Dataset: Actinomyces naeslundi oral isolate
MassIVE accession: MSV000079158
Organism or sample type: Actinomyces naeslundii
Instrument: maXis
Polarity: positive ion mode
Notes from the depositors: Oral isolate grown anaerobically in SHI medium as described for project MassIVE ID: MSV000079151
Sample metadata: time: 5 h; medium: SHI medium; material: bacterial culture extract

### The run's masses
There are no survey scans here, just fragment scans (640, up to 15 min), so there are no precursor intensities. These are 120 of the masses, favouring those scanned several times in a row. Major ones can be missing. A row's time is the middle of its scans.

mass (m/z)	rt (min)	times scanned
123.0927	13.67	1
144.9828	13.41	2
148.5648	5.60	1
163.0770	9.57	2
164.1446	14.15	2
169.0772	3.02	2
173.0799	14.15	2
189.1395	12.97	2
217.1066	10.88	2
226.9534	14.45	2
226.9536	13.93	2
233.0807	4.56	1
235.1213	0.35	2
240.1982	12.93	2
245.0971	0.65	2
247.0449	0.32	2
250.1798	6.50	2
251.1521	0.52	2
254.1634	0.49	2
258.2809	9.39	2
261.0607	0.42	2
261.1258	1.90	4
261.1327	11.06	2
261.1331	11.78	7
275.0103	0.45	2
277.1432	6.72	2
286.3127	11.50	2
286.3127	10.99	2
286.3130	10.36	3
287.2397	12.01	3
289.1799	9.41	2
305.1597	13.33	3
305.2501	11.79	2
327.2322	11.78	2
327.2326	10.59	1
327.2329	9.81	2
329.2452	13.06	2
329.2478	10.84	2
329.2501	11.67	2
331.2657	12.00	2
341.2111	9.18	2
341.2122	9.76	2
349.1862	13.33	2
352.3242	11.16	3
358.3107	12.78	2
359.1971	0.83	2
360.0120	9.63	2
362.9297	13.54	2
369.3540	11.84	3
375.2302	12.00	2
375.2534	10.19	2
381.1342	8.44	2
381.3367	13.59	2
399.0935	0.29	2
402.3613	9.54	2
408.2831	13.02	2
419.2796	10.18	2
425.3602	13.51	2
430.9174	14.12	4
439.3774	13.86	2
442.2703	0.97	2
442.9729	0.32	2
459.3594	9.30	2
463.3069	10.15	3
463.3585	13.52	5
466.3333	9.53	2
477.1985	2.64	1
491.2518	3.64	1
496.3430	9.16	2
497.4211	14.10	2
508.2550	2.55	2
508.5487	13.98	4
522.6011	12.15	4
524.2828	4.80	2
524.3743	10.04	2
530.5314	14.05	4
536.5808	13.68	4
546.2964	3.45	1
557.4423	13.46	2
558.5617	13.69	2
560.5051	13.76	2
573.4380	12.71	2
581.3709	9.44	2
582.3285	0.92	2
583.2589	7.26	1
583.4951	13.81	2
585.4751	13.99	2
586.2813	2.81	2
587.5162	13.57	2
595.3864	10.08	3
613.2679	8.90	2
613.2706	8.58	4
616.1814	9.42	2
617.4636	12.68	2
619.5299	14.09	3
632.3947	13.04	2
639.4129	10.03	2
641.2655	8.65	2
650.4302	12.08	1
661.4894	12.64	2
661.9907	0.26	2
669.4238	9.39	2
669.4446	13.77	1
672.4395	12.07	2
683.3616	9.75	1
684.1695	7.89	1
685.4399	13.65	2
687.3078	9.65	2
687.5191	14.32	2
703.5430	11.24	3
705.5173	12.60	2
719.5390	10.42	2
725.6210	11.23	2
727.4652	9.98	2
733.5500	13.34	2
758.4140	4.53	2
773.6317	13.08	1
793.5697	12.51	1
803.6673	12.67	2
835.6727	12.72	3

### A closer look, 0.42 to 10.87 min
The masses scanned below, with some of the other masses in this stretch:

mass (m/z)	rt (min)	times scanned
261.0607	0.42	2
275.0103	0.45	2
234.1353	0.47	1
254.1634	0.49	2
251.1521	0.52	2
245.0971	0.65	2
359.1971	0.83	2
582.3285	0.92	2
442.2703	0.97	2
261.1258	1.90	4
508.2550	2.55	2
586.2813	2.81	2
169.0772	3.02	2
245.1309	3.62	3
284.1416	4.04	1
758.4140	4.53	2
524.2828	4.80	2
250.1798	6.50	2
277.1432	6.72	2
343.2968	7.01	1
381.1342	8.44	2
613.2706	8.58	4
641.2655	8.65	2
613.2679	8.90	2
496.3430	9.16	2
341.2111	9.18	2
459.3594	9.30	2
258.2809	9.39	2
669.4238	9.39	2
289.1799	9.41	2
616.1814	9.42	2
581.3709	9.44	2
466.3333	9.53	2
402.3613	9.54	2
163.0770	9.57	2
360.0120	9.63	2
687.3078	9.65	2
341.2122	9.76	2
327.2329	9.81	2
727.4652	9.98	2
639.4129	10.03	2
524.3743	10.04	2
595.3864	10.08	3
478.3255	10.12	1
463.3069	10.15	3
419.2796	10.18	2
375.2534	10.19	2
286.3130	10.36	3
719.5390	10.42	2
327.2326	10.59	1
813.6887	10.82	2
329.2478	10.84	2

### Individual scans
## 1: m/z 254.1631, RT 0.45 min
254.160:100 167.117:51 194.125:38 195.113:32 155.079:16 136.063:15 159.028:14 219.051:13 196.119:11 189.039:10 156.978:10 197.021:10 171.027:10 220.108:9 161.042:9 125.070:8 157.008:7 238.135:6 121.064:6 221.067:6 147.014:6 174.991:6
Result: The ion is C11H20N5O2+. This scan alone may not settle the call.

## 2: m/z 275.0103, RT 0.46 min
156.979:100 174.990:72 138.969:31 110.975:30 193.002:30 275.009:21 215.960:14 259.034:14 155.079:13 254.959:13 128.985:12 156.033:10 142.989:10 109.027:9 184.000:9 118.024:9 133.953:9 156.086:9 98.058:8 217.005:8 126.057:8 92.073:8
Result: Reads as metal adduct ion. This scan alone may not settle the call.

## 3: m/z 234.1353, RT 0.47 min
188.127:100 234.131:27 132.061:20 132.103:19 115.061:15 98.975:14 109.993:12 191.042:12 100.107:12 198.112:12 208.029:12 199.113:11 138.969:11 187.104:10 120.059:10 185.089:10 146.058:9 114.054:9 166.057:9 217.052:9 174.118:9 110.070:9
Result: Tentative composition C10H20NO5+.

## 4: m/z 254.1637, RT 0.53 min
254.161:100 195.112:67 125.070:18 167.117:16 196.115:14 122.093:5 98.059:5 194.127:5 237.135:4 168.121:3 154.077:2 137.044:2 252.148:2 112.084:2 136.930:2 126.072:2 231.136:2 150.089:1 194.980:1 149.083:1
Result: Likely formula C11H19N5O2 ([M+H]+, ion C11H20N5O2+). This scan alone may not settle the call.
Fragment ions:
  125.070 = C6H9N2O+
  167.117 = C9H15N2O+ loss of C2H5N3O
  194.127 = C10H16N3O+ loss of CH4N2O
  195.112 = C10H15N2O2+ loss of CH5N3
  254.161 = C11H20N5O2+ (precursor)
Candidates for C11H19N5O2 [M+H]+, with the chance of each:
  47% Verpacamide A, NC(N)=NCCCC1NC(=O)C2CCCN2C1=O
  53% not listed

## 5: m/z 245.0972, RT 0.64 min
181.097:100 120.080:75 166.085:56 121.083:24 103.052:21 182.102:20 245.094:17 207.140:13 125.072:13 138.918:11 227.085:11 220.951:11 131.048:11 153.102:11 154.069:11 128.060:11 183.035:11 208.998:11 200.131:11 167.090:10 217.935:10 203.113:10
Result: The ion is C10H17N2O3S+. This scan alone may not settle the call.

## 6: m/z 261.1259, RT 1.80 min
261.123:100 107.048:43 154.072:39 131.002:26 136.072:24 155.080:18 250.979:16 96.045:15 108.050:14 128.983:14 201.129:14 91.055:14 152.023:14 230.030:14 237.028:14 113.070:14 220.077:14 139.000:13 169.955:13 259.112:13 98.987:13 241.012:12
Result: [M+H]+ of C14H16N2O3; a weak lead is cyclo(tyrosyl-prolyl), O=C1NC(Cc2ccc(O)cc2)C(=O)N2CCCC12 or something close to it. Some main peaks are unassigned, so the spectrum may be mixed.

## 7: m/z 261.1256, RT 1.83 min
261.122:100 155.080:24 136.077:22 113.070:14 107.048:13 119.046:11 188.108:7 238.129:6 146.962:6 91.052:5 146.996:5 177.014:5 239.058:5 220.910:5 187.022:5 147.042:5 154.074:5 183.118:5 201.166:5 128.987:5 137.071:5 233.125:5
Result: [M+H]+ of C14H16N2O3; a weak lead is cyclo(tyrosyl-prolyl), O=C1NC(Cc2ccc(O)cc2)C(=O)N2CCCC12 or something close to it.

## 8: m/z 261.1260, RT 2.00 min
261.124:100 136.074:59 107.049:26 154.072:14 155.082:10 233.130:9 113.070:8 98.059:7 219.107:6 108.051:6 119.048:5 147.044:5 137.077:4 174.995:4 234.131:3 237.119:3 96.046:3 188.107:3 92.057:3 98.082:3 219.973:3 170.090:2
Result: [M+H]+ of C14H16N2O3; probably cyclo(tyrosyl-prolyl), O=C1NC(Cc2ccc(O)cc2)C(=O)N2CCCC12 or a near isomer. Class: Carboxylic acids and derivatives.
Fragment ions:
  98.059 = C5H8NO+
  107.049 = C7H7O+
  113.070 = C5H9N2O+
  119.048 = C8H7O+
  136.074 = C8H10NO+
  147.044 = C9H7O2+
  154.072 = C7H10N2O2+•
  261.124 = C14H17N2O3+ (precursor)

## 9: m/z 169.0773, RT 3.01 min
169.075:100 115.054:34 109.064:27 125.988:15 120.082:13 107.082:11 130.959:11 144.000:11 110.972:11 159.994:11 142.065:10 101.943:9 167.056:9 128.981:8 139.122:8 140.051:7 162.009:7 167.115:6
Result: Tentative composition C11H9N2+. This spectrum alone may not be enough to confirm it.

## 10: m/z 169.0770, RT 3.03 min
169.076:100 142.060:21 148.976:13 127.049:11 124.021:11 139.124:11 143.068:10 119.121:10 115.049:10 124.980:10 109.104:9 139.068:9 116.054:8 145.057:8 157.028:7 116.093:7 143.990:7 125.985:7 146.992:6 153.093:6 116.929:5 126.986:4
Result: Tentative composition C11H9N2+. This spectrum alone may not be enough to confirm it.

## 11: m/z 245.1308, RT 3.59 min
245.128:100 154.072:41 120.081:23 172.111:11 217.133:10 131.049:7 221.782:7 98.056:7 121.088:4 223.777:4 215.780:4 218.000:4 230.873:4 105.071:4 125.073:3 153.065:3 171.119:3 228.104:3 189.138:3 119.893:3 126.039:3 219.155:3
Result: The ion is C14H17N2O2+.
Fragment ions:
  120.081 = C8H10N+
  131.049 = C9H7O+
  153.065 = C7H9N2O2+ loss of C7H8
  154.072 = C7H10N2O2+•
  172.111 = C12H14N+ loss of C2H3NO2
  189.138 = C12H17N2+ loss of C2O2
  217.133 = C13H17N2O+ loss of CO
  245.128 = C14H17N2O2+ (precursor)
Candidates for C14H16N2O2 [M+H]+, with the chance of each:
  34% cyclo(L-Phe-D-Pro), O=C1NC(Cc2ccccc2)C(=O)N2CCCC12
  66% not listed

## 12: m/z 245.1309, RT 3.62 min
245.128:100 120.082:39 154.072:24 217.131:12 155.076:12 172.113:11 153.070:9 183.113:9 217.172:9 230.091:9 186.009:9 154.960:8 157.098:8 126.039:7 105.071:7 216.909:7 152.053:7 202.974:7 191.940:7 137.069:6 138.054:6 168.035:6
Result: Tentative composition C14H17N2O2+.

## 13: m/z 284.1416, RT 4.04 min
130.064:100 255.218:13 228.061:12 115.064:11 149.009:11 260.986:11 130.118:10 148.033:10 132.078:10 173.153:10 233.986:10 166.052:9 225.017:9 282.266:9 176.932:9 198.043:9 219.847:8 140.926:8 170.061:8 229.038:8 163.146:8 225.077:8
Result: [M+H]+ of C16H17N3O2; a weak lead is cyclo(L-Trp-L-Pro), O=C1NC(Cc2c[nH]c3ccccc23)C(=O)N2CCCC12 or something close to it.
Fragment ions:
  130.064 = C9H8N+

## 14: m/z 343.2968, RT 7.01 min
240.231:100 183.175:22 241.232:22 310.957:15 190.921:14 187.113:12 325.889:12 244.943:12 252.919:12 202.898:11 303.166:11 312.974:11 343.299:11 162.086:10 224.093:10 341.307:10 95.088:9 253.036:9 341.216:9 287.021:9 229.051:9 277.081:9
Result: Tentative composition C19H39N2O3+.

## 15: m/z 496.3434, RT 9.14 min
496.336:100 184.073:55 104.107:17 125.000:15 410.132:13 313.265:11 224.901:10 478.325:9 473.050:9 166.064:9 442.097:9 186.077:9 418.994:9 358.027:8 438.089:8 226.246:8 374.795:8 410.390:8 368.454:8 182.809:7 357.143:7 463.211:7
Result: The ion is C24H51NO7P+. This scan alone may not settle the call.

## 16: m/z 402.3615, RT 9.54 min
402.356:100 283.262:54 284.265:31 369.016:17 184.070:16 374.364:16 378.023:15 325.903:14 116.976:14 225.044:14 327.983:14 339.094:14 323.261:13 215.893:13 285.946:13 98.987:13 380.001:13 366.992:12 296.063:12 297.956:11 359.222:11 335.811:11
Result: Tentative composition C23H48NO4+. This scan alone may not settle the call. Some main peaks are unassigned, so the spectrum may be mixed.

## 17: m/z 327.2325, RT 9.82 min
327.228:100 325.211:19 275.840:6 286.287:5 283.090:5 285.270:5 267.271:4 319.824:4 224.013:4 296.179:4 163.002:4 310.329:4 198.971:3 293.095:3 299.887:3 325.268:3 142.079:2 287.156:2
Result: Tentative composition C20H32NaO2+. This ion alone may not settle the call.

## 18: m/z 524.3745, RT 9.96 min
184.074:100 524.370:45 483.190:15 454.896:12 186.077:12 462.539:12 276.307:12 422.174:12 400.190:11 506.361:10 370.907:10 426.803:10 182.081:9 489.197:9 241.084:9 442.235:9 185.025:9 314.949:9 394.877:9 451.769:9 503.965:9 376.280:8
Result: Tentative composition C26H55NO7P+. This scan alone may not settle the call.

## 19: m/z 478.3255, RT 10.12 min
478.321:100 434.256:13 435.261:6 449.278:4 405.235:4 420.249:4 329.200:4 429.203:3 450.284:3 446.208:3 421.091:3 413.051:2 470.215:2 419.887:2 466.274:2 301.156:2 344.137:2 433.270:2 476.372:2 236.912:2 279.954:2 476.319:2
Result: Tentative composition C33H40N3+.

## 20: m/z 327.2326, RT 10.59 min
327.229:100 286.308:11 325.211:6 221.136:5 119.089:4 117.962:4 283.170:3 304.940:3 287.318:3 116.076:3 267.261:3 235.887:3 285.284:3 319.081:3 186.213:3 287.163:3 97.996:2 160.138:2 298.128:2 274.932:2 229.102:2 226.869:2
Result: Tentative composition C20H32NaO2+. This ion alone may not settle the call.

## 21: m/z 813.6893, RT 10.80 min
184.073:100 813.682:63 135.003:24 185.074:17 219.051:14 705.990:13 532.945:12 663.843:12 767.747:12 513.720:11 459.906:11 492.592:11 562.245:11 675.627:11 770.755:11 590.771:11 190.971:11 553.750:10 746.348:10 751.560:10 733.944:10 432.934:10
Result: Tentatively the lipid SM 42:2;O2 (C47H93N2O6P, [M+H]+).

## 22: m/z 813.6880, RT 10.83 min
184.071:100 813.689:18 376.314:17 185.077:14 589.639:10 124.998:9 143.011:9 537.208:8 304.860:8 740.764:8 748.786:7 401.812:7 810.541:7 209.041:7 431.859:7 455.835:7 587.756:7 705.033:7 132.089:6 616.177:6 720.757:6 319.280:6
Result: Tentative composition C47H94N2O6P+.

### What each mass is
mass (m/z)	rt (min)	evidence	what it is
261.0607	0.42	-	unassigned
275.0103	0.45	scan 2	probably a metal adduct ion
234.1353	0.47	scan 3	tentatively C10H20NO5+
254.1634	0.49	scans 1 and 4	probably C11H19N5O2 [M+H]+
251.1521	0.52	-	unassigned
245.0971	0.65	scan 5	probably C10H17N2O3S+
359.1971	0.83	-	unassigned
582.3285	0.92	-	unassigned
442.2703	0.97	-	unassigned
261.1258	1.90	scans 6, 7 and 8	likely cyclo(tyrosyl-prolyl) or an isomer, C14H16N2O3 [M+H]+
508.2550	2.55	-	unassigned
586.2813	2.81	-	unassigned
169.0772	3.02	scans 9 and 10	tentatively C11H9N2+
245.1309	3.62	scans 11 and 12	C14H17N2O2+
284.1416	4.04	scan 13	tentatively cyclo(L-Trp-L-Pro) or an isomer, C16H17N3O2 [M+H]+
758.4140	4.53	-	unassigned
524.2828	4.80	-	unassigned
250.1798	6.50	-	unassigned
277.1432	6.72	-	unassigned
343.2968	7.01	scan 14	tentatively C19H39N2O3+
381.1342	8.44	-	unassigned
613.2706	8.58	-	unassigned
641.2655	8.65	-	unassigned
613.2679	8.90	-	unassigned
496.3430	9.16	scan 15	probably C24H51NO7P+
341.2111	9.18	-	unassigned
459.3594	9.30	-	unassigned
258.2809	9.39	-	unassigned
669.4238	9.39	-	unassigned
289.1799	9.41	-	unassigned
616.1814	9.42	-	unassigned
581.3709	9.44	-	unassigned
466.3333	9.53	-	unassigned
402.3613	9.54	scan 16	tentatively C23H48NO4+ (the spectrum may be mixed)
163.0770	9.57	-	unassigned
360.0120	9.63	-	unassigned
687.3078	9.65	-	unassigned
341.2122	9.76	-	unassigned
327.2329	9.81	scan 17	tentatively C20H32NaO2+
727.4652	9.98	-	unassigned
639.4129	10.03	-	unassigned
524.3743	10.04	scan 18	tentatively C26H55NO7P+
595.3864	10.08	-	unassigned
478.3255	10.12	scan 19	tentatively C33H40N3+
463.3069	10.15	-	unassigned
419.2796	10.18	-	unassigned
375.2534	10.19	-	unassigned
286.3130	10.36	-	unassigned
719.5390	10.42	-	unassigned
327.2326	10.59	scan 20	tentatively C20H32NaO2+
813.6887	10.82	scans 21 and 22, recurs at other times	tentatively SM 42:2;O2, C47H93N2O6P [M+H]+ (perhaps background, or a peak's tail)
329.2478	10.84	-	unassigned